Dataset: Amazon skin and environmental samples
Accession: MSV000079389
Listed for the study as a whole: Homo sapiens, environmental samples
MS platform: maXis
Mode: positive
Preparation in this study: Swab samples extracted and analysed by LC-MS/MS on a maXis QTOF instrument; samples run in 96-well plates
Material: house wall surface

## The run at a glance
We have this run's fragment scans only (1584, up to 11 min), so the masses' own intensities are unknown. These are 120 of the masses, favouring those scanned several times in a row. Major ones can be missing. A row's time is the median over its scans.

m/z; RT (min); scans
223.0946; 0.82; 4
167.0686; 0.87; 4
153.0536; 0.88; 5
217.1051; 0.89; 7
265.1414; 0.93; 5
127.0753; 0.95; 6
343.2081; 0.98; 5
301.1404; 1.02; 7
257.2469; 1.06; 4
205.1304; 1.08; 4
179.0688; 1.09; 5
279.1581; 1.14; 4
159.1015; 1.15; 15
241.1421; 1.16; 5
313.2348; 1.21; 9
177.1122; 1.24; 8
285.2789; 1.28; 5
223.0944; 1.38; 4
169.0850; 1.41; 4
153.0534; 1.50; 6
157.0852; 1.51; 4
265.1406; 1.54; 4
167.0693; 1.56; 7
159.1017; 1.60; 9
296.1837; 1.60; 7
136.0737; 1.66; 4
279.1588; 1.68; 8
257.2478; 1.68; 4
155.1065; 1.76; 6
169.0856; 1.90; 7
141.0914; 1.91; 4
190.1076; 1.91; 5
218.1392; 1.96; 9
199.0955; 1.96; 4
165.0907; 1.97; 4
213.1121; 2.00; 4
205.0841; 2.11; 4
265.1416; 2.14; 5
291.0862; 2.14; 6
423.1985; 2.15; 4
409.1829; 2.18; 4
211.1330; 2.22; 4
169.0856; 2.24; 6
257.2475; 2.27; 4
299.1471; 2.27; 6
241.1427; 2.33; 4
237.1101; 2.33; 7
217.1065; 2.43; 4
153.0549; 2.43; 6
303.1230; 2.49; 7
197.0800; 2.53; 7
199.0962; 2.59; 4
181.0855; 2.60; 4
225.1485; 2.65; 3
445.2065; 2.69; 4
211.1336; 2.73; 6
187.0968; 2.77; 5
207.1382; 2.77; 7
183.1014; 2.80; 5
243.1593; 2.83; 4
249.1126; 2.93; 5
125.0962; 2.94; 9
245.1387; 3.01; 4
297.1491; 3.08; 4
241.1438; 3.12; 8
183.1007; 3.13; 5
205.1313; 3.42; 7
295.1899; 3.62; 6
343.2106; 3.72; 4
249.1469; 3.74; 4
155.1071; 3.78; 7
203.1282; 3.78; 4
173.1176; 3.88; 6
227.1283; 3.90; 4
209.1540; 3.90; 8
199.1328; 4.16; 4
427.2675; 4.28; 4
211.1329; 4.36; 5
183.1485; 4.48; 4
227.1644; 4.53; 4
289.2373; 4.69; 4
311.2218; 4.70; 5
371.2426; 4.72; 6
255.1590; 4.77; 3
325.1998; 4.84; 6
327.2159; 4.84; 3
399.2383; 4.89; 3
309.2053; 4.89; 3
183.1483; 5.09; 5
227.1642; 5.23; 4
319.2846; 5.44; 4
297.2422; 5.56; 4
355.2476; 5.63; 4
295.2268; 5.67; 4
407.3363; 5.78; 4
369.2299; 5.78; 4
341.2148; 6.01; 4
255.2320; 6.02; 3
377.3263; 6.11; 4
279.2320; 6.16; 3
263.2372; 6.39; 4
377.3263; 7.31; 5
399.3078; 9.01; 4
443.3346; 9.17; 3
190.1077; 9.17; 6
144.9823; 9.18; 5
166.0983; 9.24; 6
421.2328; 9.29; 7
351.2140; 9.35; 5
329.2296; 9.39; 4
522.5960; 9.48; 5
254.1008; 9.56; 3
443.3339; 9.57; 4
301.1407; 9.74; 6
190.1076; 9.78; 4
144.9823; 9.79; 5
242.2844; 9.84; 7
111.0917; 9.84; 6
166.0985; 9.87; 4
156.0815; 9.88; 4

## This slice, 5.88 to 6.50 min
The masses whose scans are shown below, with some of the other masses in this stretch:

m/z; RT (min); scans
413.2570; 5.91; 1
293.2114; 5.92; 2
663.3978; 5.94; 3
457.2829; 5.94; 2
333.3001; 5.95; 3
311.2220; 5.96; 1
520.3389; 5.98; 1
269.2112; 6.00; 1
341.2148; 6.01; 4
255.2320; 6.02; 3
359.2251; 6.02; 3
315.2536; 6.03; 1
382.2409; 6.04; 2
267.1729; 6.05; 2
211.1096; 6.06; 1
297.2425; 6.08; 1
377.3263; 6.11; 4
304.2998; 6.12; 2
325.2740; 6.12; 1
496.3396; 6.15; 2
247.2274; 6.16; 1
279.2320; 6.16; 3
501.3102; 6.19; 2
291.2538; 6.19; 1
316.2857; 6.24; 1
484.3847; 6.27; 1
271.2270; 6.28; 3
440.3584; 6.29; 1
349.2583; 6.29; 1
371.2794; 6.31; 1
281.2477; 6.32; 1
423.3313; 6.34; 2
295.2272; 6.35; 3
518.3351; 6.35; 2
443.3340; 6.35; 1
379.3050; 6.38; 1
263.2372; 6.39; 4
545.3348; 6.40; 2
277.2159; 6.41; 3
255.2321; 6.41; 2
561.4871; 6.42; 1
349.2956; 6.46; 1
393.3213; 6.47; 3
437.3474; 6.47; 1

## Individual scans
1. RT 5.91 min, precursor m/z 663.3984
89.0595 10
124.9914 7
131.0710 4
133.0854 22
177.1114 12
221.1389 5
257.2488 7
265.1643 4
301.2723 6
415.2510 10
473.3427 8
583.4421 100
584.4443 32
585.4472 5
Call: Likely formula C30H62O13S ([M+H]+, ion C30H63O13S+). Likely class: Organic sulfuric acids and derivatives.
Fragment ions:
583.4421 C30H63O10+
301.2723 C18H37O3+
265.1643 C12H25O6+
257.2488 C16H33O2+
221.1389 C10H21O5+
177.1114 C8H17O4+
133.0854 C6H13O3+
131.0710 C6H11O3+
89.0595 C4H9O2+
Candidates for C30H62O13S [M+H]+, with the chance of each:
0.44 CCCCCCCCCCCCOCCOCCOCCOCCOCCOCCOCCOCCOCCOS(=O)(=O)O
0.56 something else

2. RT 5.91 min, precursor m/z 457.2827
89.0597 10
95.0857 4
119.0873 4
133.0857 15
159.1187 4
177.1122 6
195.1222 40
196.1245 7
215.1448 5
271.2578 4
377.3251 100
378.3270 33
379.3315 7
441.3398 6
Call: Tentatively CCCCCCCCCCCCCOCCOCCOCCOCCOS(=O)(=O)O or a related isomer (C21H44O8S, [M+H]+). Likely class: Organic sulfuric acids and derivatives.
Fragment ions:
377.3251 C21H45O5+
195.1222 C8H19O5+
177.1122 C8H17O4+
133.0857 C6H13O3+
95.0857 C7H11+
89.0597 C4H9O2+

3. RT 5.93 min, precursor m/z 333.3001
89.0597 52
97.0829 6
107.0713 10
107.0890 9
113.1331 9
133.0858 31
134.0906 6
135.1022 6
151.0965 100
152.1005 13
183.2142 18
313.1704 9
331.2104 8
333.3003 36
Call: Likely formula C19H40O4 ([M+H]+, ion C19H41O4+). Likely class: Organooxygen compounds.
Fragment ions:
333.3003 C19H41O4+ precursor
151.0965 C6H15O4+
135.1022 C6H15O3+
113.1331 C8H17+
107.0713 C4H11O3+
Candidates for C19H40O4 [M+H]+, with the chance of each:
0.38 2-[2-(2-tridecoxyethoxy)ethoxy]ethanol, CCCCCCCCCCCCCOCCOCCOCCO
0.04 2-[2-(2-tridecan-6-yloxyethoxy)ethoxy]ethanol, CCCCCCCC(CCCCC)OCCOCCOCCO
0.04 2-[2-[2-(2-pentyloctoxy)ethoxy]ethoxy]ethanol, CCCCCCC(CCCCC)COCCOCCOCCO
0.54 something else

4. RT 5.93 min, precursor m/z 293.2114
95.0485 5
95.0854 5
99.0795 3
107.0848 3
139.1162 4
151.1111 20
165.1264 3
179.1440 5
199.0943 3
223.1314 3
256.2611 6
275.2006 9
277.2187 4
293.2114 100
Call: Composition C18H29O3+; not identified further.
Fragment ions:
293.2114 C18H29O3+ precursor
275.2006 C18H27O2+
179.1440 C12H19O+
165.1264 C11H17O+
151.1111 C10H15O+
107.0848 C8H11+
99.0795 C6H11O+
95.0854 C7H11+
95.0485 C6H7O+
Candidates for C18H28O3 [M+H]+, with the chance of each:
0.13 CC(=O)CCC=C(C)CCC=C(CCC=C(C)C)C(=O)O
0.87 something else

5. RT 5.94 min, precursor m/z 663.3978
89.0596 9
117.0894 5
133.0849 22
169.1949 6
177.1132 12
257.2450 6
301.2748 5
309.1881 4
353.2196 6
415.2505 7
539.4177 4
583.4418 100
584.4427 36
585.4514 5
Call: Best ion formula, uncertain: C30H63O13S+. This scan alone may not settle the call.
Fragment ions:
583.4418 C30H63O10+
539.4177 C28H59O9+
301.2748 C18H37O3+
177.1132 C8H17O4+
169.1949 C12H25+
89.0596 C4H9O2+
Candidates for C30H62O13S [M+H]+, with the chance of each:
0.28 CCCCCCCCCCCCOCCOCCOCCOCCOCCOCCOCCOCCOCCOS(=O)(=O)O
0.72 something else

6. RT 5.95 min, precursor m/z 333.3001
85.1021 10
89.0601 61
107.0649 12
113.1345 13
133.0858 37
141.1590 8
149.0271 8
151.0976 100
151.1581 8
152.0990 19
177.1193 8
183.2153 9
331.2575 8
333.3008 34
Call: Likely formula C19H40O4 ([M+H]+, ion C19H41O4+).

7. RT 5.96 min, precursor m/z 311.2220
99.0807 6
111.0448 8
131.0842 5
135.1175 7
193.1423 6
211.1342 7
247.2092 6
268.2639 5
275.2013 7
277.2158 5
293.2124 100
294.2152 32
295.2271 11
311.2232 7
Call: Composition C18H31O4+; not identified further.
Fragment ions:
293.2124 C18H29O3+
275.2013 C18H27O2+
211.1342 C12H19O3+
193.1423 C9H21O4+
135.1175 C10H15+
111.0448 C6H7O2+
99.0807 C6H11O+

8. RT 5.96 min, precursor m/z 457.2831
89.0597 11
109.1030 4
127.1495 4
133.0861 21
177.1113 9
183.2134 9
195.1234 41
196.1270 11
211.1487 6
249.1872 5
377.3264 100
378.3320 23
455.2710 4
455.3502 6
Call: Tentatively CCCCCCCCCCCCCOCCOCCOCCOCCOS(=O)(=O)O or a related isomer (C21H44O8S, [M+H]+). Likely class: Organic sulfuric acids and derivatives.
Fragment ions:
377.3264 C21H45O5+
249.1872 C13H29O2S+
211.1487 C16H19+
195.1234 C8H19O5+
177.1113 C8H17O4+
133.0861 C6H13O3+
89.0597 C4H9O2+

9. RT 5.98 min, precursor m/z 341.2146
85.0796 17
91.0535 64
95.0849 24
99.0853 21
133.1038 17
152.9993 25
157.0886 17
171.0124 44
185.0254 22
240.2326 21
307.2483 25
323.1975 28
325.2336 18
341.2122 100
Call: Small ions: 95.0849 C7H11+, 91.0535 C7H7+. Formula: undetermined. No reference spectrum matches.

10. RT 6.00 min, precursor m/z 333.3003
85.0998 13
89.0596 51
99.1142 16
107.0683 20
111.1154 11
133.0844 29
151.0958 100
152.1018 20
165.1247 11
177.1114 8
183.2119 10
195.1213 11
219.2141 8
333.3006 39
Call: Likely formula C19H40O4 ([M+H]+, ion C19H41O4+). Likely class: Organooxygen compounds.
Fragment ions:
333.3006 C19H41O4+ precursor
183.2119 C13H27+
151.0958 C6H15O4+
Candidates for C19H40O4 [M+H]+, with the chance of each:
0.38 2-[2-(2-tridecoxyethoxy)ethoxy]ethanol, CCCCCCCCCCCCCOCCOCCOCCO
0.05 2-[2-(2-tridecan-5-yloxyethoxy)ethoxy]ethanol, CCCCCCCCC(CCCC)OCCOCCOCCO
0.04 1-[2-[2-(2-hexoxyethoxy)ethoxy]ethoxy]heptane, CCCCCCCOCCOCCOCCOCCCCCC
0.04 2-[2-[2-(2-pentyloctoxy)ethoxy]ethoxy]ethanol, CCCCCCC(CCCCC)COCCOCCOCCO
0.03 2-[2-(2-tridecan-6-yloxyethoxy)ethoxy]ethanol, CCCCCCCC(CCCCC)OCCOCCOCCO
0.46 something else

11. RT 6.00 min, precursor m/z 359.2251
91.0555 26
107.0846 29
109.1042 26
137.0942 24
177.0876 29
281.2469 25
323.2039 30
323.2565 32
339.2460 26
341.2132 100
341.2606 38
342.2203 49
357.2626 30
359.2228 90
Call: Neutral losses: H2O to 341.2132, 2 H2O to 323.2039. Formula: undetermined. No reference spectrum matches.

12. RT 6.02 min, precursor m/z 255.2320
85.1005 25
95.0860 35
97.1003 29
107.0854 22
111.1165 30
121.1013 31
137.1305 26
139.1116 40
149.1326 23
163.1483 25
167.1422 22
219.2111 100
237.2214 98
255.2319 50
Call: Composition C16H31O2+; not identified further.
Fragment ions:
255.2319 C16H31O2+ precursor
237.2214 C16H29O+
219.2111 C16H27+
167.1422 C11H19O+
139.1116 C9H15O+
121.1013 C9H13+
111.1165 C8H15+
107.0854 C8H11+
97.1003 C7H13+
95.0860 C7H11+
85.1005 C6H13+

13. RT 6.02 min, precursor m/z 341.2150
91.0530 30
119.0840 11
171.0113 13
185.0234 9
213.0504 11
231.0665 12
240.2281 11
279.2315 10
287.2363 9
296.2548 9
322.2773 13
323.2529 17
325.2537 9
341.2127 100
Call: Formula: undetermined. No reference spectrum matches.

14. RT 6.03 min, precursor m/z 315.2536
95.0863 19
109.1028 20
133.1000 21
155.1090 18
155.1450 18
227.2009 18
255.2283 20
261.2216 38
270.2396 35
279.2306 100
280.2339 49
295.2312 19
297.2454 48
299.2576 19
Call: Composition C18H35O4+; not identified further.

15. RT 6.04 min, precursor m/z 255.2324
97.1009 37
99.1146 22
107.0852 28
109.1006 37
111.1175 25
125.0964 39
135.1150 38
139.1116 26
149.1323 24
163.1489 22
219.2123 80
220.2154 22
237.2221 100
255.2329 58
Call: Composition C16H31O2+; not identified further.
Fragment ions:
255.2329 C16H31O2+ precursor
237.2221 C16H29O+
139.1116 C9H15O+
125.0964 C8H13O+
111.1175 C8H15+
109.1006 C8H13+
107.0852 C8H11+
97.1009 C7H13+

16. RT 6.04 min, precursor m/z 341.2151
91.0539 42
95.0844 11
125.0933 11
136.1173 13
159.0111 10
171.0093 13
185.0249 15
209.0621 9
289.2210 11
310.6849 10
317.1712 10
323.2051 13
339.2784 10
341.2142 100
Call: Neutral losses: H2O to 323.2051. Small ions: 91.0539 C7H7+. Formula: undetermined. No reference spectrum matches.

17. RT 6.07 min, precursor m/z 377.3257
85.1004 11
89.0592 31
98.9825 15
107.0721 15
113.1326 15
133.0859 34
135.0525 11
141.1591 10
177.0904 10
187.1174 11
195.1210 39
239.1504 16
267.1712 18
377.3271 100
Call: Small ions: 113.1326 C8H17+, 89.0592 C4H9O2+, 85.1004 C6H13+. Formula: undetermined. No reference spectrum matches.

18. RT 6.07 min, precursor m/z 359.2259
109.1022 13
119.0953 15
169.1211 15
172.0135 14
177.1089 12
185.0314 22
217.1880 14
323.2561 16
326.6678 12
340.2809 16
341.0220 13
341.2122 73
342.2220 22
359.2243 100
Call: Small ions: 109.1022 C8H13+. Formula: undetermined. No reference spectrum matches.

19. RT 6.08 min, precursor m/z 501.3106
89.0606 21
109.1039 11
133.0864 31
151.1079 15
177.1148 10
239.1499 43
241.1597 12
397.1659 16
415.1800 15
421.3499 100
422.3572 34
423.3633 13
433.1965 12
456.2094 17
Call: Small ions: 133.0864 C6H13O3+, 89.0606 C4H9O2+. Formula: undetermined. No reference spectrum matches.

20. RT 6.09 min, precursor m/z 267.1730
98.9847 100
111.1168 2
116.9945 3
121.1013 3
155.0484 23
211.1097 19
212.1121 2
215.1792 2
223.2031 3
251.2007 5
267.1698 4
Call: Tentatively Tributyl phosphate, CCCCOP(=O)(OCCCC)OCCCC or a related isomer (C12H27O4P, [M+H]+). This scan alone may not settle the call.
Fragment ions:
267.1698 C12H28O4P+ precursor
211.1097 C8H20O4P+
98.9847 H4O4P+
Candidates for C12H27O4P [M+H]+, with the chance of each:
0.29 Tributyl phosphate, CCCCOP(=O)(OCCCC)OCCCC
0.06 Triisobutyl phosphate, CC(C)COP(=O)(OCC(C)C)OCC(C)C
0.65 something else

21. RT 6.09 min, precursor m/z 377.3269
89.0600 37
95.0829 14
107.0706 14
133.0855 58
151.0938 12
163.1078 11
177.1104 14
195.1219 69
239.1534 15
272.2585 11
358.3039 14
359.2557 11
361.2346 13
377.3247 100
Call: Best ion formula, uncertain: C21H45O5+.

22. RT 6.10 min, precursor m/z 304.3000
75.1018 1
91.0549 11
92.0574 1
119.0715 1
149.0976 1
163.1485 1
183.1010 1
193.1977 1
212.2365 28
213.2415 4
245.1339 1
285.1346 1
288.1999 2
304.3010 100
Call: Tentatively Benzododecinium, CCCCCCCCCCCC[N+](C)(C)Cc1ccccc1 or a related isomer (C21H38N, [M]+). Likely class: Benzene and substituted derivatives. This scan alone may not settle the call.
Fragment ions:
304.3010 C21H38N+ precursor
212.2365 C14H30N+
163.1485 C12H19+
91.0549 C7H7+

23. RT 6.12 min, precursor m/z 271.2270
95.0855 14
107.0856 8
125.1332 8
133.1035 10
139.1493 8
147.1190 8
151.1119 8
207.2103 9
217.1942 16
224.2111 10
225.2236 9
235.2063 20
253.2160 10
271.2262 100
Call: Composition C16H31O3+; not identified further.

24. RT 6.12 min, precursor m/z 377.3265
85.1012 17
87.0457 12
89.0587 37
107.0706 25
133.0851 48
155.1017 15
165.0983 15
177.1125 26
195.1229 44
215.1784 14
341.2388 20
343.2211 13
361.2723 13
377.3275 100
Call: Best ion formula, uncertain: C21H45O5+.

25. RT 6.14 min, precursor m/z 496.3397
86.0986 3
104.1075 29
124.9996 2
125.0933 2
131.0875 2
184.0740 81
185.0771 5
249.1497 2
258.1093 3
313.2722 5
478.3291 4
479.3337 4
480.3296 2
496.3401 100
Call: Fragments are those of a lysophosphatidylcholine. Mass fits LPC 16:0, C24H50NO7P, as [M+H]+.
Fragment ions:
496.3401 C24H51NO7P+ precursor
478.3291 C24H49NO6P+
313.2722 C19H37O3+
258.1093 C8H21NO6P+
184.0740 C5H15NO4P+
104.1075 C5H14NO+

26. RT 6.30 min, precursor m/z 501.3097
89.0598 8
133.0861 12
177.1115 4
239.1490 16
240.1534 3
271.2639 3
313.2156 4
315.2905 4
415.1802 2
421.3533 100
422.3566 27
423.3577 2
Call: Tentatively CCCCCCCCCCCCCOCCOCCOCCOCCOCCOS(=O)(=O)O or a related isomer (C23H48O9S, [M+H]+).
Fragment ions:
421.3533 C23H49O6+
239.1490 C10H23O6+
177.1115 C8H17O4+
133.0861 C6H13O3+
89.0598 C4H9O2+

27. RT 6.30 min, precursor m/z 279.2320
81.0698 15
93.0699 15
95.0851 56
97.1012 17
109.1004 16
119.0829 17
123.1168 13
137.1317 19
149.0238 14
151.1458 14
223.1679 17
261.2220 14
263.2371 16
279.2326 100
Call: Composition C18H31O2+; not identified further.
Fragment ions:
279.2326 C18H31O2+ precursor
261.2220 C18H29O+
223.1679 C14H23O2+
137.1317 C10H17+
123.1168 C9H15+
109.1004 C8H13+
97.1012 C7H13+
95.0851 C7H11+
93.0699 C7H9+
81.0698 C6H9+

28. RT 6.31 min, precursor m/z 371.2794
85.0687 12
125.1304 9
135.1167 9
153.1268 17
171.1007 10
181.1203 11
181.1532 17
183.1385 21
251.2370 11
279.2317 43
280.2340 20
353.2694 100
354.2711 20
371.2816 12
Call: Best ion formula, uncertain: C21H39O5+.
Fragment ions:
371.2816 C21H39O5+ precursor
353.2694 C21H37O4+
279.2317 C18H31O2+
251.2370 C17H31O+
183.1385 C11H19O2+
171.1007 C9H15O3+
153.1268 C10H17O+
135.1167 C10H15+

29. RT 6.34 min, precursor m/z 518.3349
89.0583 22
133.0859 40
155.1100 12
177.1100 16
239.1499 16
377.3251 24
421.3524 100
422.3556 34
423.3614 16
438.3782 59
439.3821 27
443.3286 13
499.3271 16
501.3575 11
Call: Tentatively CCCCCCCCCCCCCOCCOCCOCCOCCOCCOS(=O)(=O)O or a related isomer (C23H48O9S, [M+NH4]+).

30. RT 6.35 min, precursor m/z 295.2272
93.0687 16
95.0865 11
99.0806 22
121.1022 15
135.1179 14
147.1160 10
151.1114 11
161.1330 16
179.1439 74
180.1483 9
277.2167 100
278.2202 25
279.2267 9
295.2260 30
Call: Level 3: C18H30O3 | [M+H]+ | FA 18:3;O or isomer. The places of the oxygens and of any double bond are not determined. (fatty acid).
Fragment ions:
295.2260 C18H31O3+ precursor
277.2167 C18H29O2+
179.1439 C12H19O+
161.1330 C12H17+
151.1114 C10H15O+
147.1160 C11H15+
121.1022 C9H13+
99.0806 C6H11O+
95.0865 C7H11+

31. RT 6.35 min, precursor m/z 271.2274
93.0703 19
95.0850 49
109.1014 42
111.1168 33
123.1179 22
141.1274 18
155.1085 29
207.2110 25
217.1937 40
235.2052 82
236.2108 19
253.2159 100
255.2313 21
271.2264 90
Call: Composition C16H31O3+; not identified further.
Fragment ions:
271.2264 C16H31O3+ precursor
253.2159 C16H29O2+
235.2052 C16H27O+
217.1937 C16H25+
207.2110 C15H27+
141.1274 C9H17O+
123.1179 C9H15+
111.1168 C8H15+
109.1014 C8H13+
95.0850 C7H11+
93.0703 C7H9+

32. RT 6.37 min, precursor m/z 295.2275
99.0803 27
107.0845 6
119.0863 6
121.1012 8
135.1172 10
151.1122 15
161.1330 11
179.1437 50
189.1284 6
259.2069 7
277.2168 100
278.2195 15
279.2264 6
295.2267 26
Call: [M+H]+ of FA 18:3;O, C18H30O3; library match, given at the level the spectrum supports. Belongs to fatty acid.
Fragment ions:
295.2267 C18H31O3+ precursor
277.2168 C18H29O2+
179.1437 C12H19O+
161.1330 C12H17+
151.1122 C10H15O+
135.1172 C10H15+
121.1012 C9H13+
119.0863 C9H11+
107.0845 C8H11+
99.0803 C6H11O+

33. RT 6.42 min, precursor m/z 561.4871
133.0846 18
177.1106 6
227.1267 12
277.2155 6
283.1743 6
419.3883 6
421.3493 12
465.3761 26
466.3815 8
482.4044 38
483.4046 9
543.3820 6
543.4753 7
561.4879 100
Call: Neutral losses: H2O to 543.4753. Formula: undetermined. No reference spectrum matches.

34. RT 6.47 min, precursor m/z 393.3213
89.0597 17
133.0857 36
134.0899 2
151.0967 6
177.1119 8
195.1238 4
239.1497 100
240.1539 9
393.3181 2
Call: Likely formula C21H44O6 ([M+H]+, ion C21H45O6+).
Fragment ions:
393.3181 C21H45O6+ precursor
239.1497 C10H23O6+
151.0967 C6H15O4+
Candidates for C21H44O6 [M+H]+, with the chance of each:
0.18 2-[2-[2-[2-(2-undecoxyethoxy)ethoxy]ethoxy]ethoxy]ethanol, CCCCCCCCCCCOCCOCCOCCOCCOCCO
0.12 CCCCCCCCCC(C)OCCOCCOCCOCCOCCO
0.70 something else

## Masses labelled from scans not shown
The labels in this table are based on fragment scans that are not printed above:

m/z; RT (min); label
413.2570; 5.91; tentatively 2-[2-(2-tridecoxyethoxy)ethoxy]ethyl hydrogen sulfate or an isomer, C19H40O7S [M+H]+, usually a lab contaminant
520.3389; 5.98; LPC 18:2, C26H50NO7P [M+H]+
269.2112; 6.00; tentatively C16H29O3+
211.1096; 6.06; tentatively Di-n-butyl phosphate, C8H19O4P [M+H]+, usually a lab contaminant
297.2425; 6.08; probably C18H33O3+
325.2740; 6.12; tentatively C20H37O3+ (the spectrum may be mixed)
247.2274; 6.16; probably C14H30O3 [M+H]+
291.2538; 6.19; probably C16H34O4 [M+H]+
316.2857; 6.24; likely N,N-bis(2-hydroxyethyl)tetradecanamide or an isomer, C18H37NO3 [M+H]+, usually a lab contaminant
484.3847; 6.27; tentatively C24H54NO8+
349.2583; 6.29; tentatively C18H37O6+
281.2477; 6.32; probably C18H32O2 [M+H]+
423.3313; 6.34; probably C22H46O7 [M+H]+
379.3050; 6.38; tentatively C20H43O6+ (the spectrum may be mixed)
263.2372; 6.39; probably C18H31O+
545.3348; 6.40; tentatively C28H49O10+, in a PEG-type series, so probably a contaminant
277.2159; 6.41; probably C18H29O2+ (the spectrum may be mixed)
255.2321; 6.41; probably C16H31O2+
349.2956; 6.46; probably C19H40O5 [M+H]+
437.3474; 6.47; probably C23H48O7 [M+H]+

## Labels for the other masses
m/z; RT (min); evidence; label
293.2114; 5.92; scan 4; C18H29O3+
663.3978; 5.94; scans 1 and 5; probably C30H62O13S [M+H]+
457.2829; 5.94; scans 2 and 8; tentatively CCCCCCCCCCCCCOCCOCCOCCOCCOS(=O)(=O)O or an isomer, C21H44O8S [M+H]+, usually a lab contaminant
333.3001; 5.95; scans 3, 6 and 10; probably C19H40O4 [M+H]+
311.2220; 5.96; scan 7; C18H31O4+
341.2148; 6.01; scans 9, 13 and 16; unassigned
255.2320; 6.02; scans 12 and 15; C16H31O2+
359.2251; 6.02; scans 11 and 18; unassigned
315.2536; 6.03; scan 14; probably C18H35O4+
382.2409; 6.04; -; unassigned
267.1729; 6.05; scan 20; tentatively Tributyl phosphate or an isomer, C12H27O4P [M+H]+, usually a lab contaminant
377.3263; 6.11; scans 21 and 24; tentatively C21H45O5+
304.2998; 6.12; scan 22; tentatively Benzododecinium or an isomer, C21H38N [M]+, usually a lab contaminant
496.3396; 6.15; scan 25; LPC 16:0, C24H50NO7P [M+H]+
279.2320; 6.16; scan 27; C18H31O2+
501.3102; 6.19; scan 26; tentatively CCCCCCCCCCCCCOCCOCCOCCOCCOCCOS(=O)(=O)O or an isomer, C23H48O9S [M+H]+, usually a lab contaminant
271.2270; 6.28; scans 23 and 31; probably C16H31O3+
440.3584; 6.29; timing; probably [M+NH4]+ of the molecule that gives 423.3313 (C22H46O7)
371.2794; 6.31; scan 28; tentatively C21H39O5+
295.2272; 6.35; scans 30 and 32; putatively FA 18:3;O, C18H30O3 [M+H]+
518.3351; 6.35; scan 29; tentatively CCCCCCCCCCCCCOCCOCCOCCOCCOCCOS(=O)(=O)O or an isomer, C23H48O9S [M+NH4]+, usually a lab contaminant
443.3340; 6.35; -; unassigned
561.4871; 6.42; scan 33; unassigned
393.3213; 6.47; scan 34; probably C21H44O6 [M+H]+

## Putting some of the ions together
- At 6.34 min, 2 masses probably come from one molecule, C22H46O7: 423.3313 [M+H]+ and 440.3584 [M+NH4]+.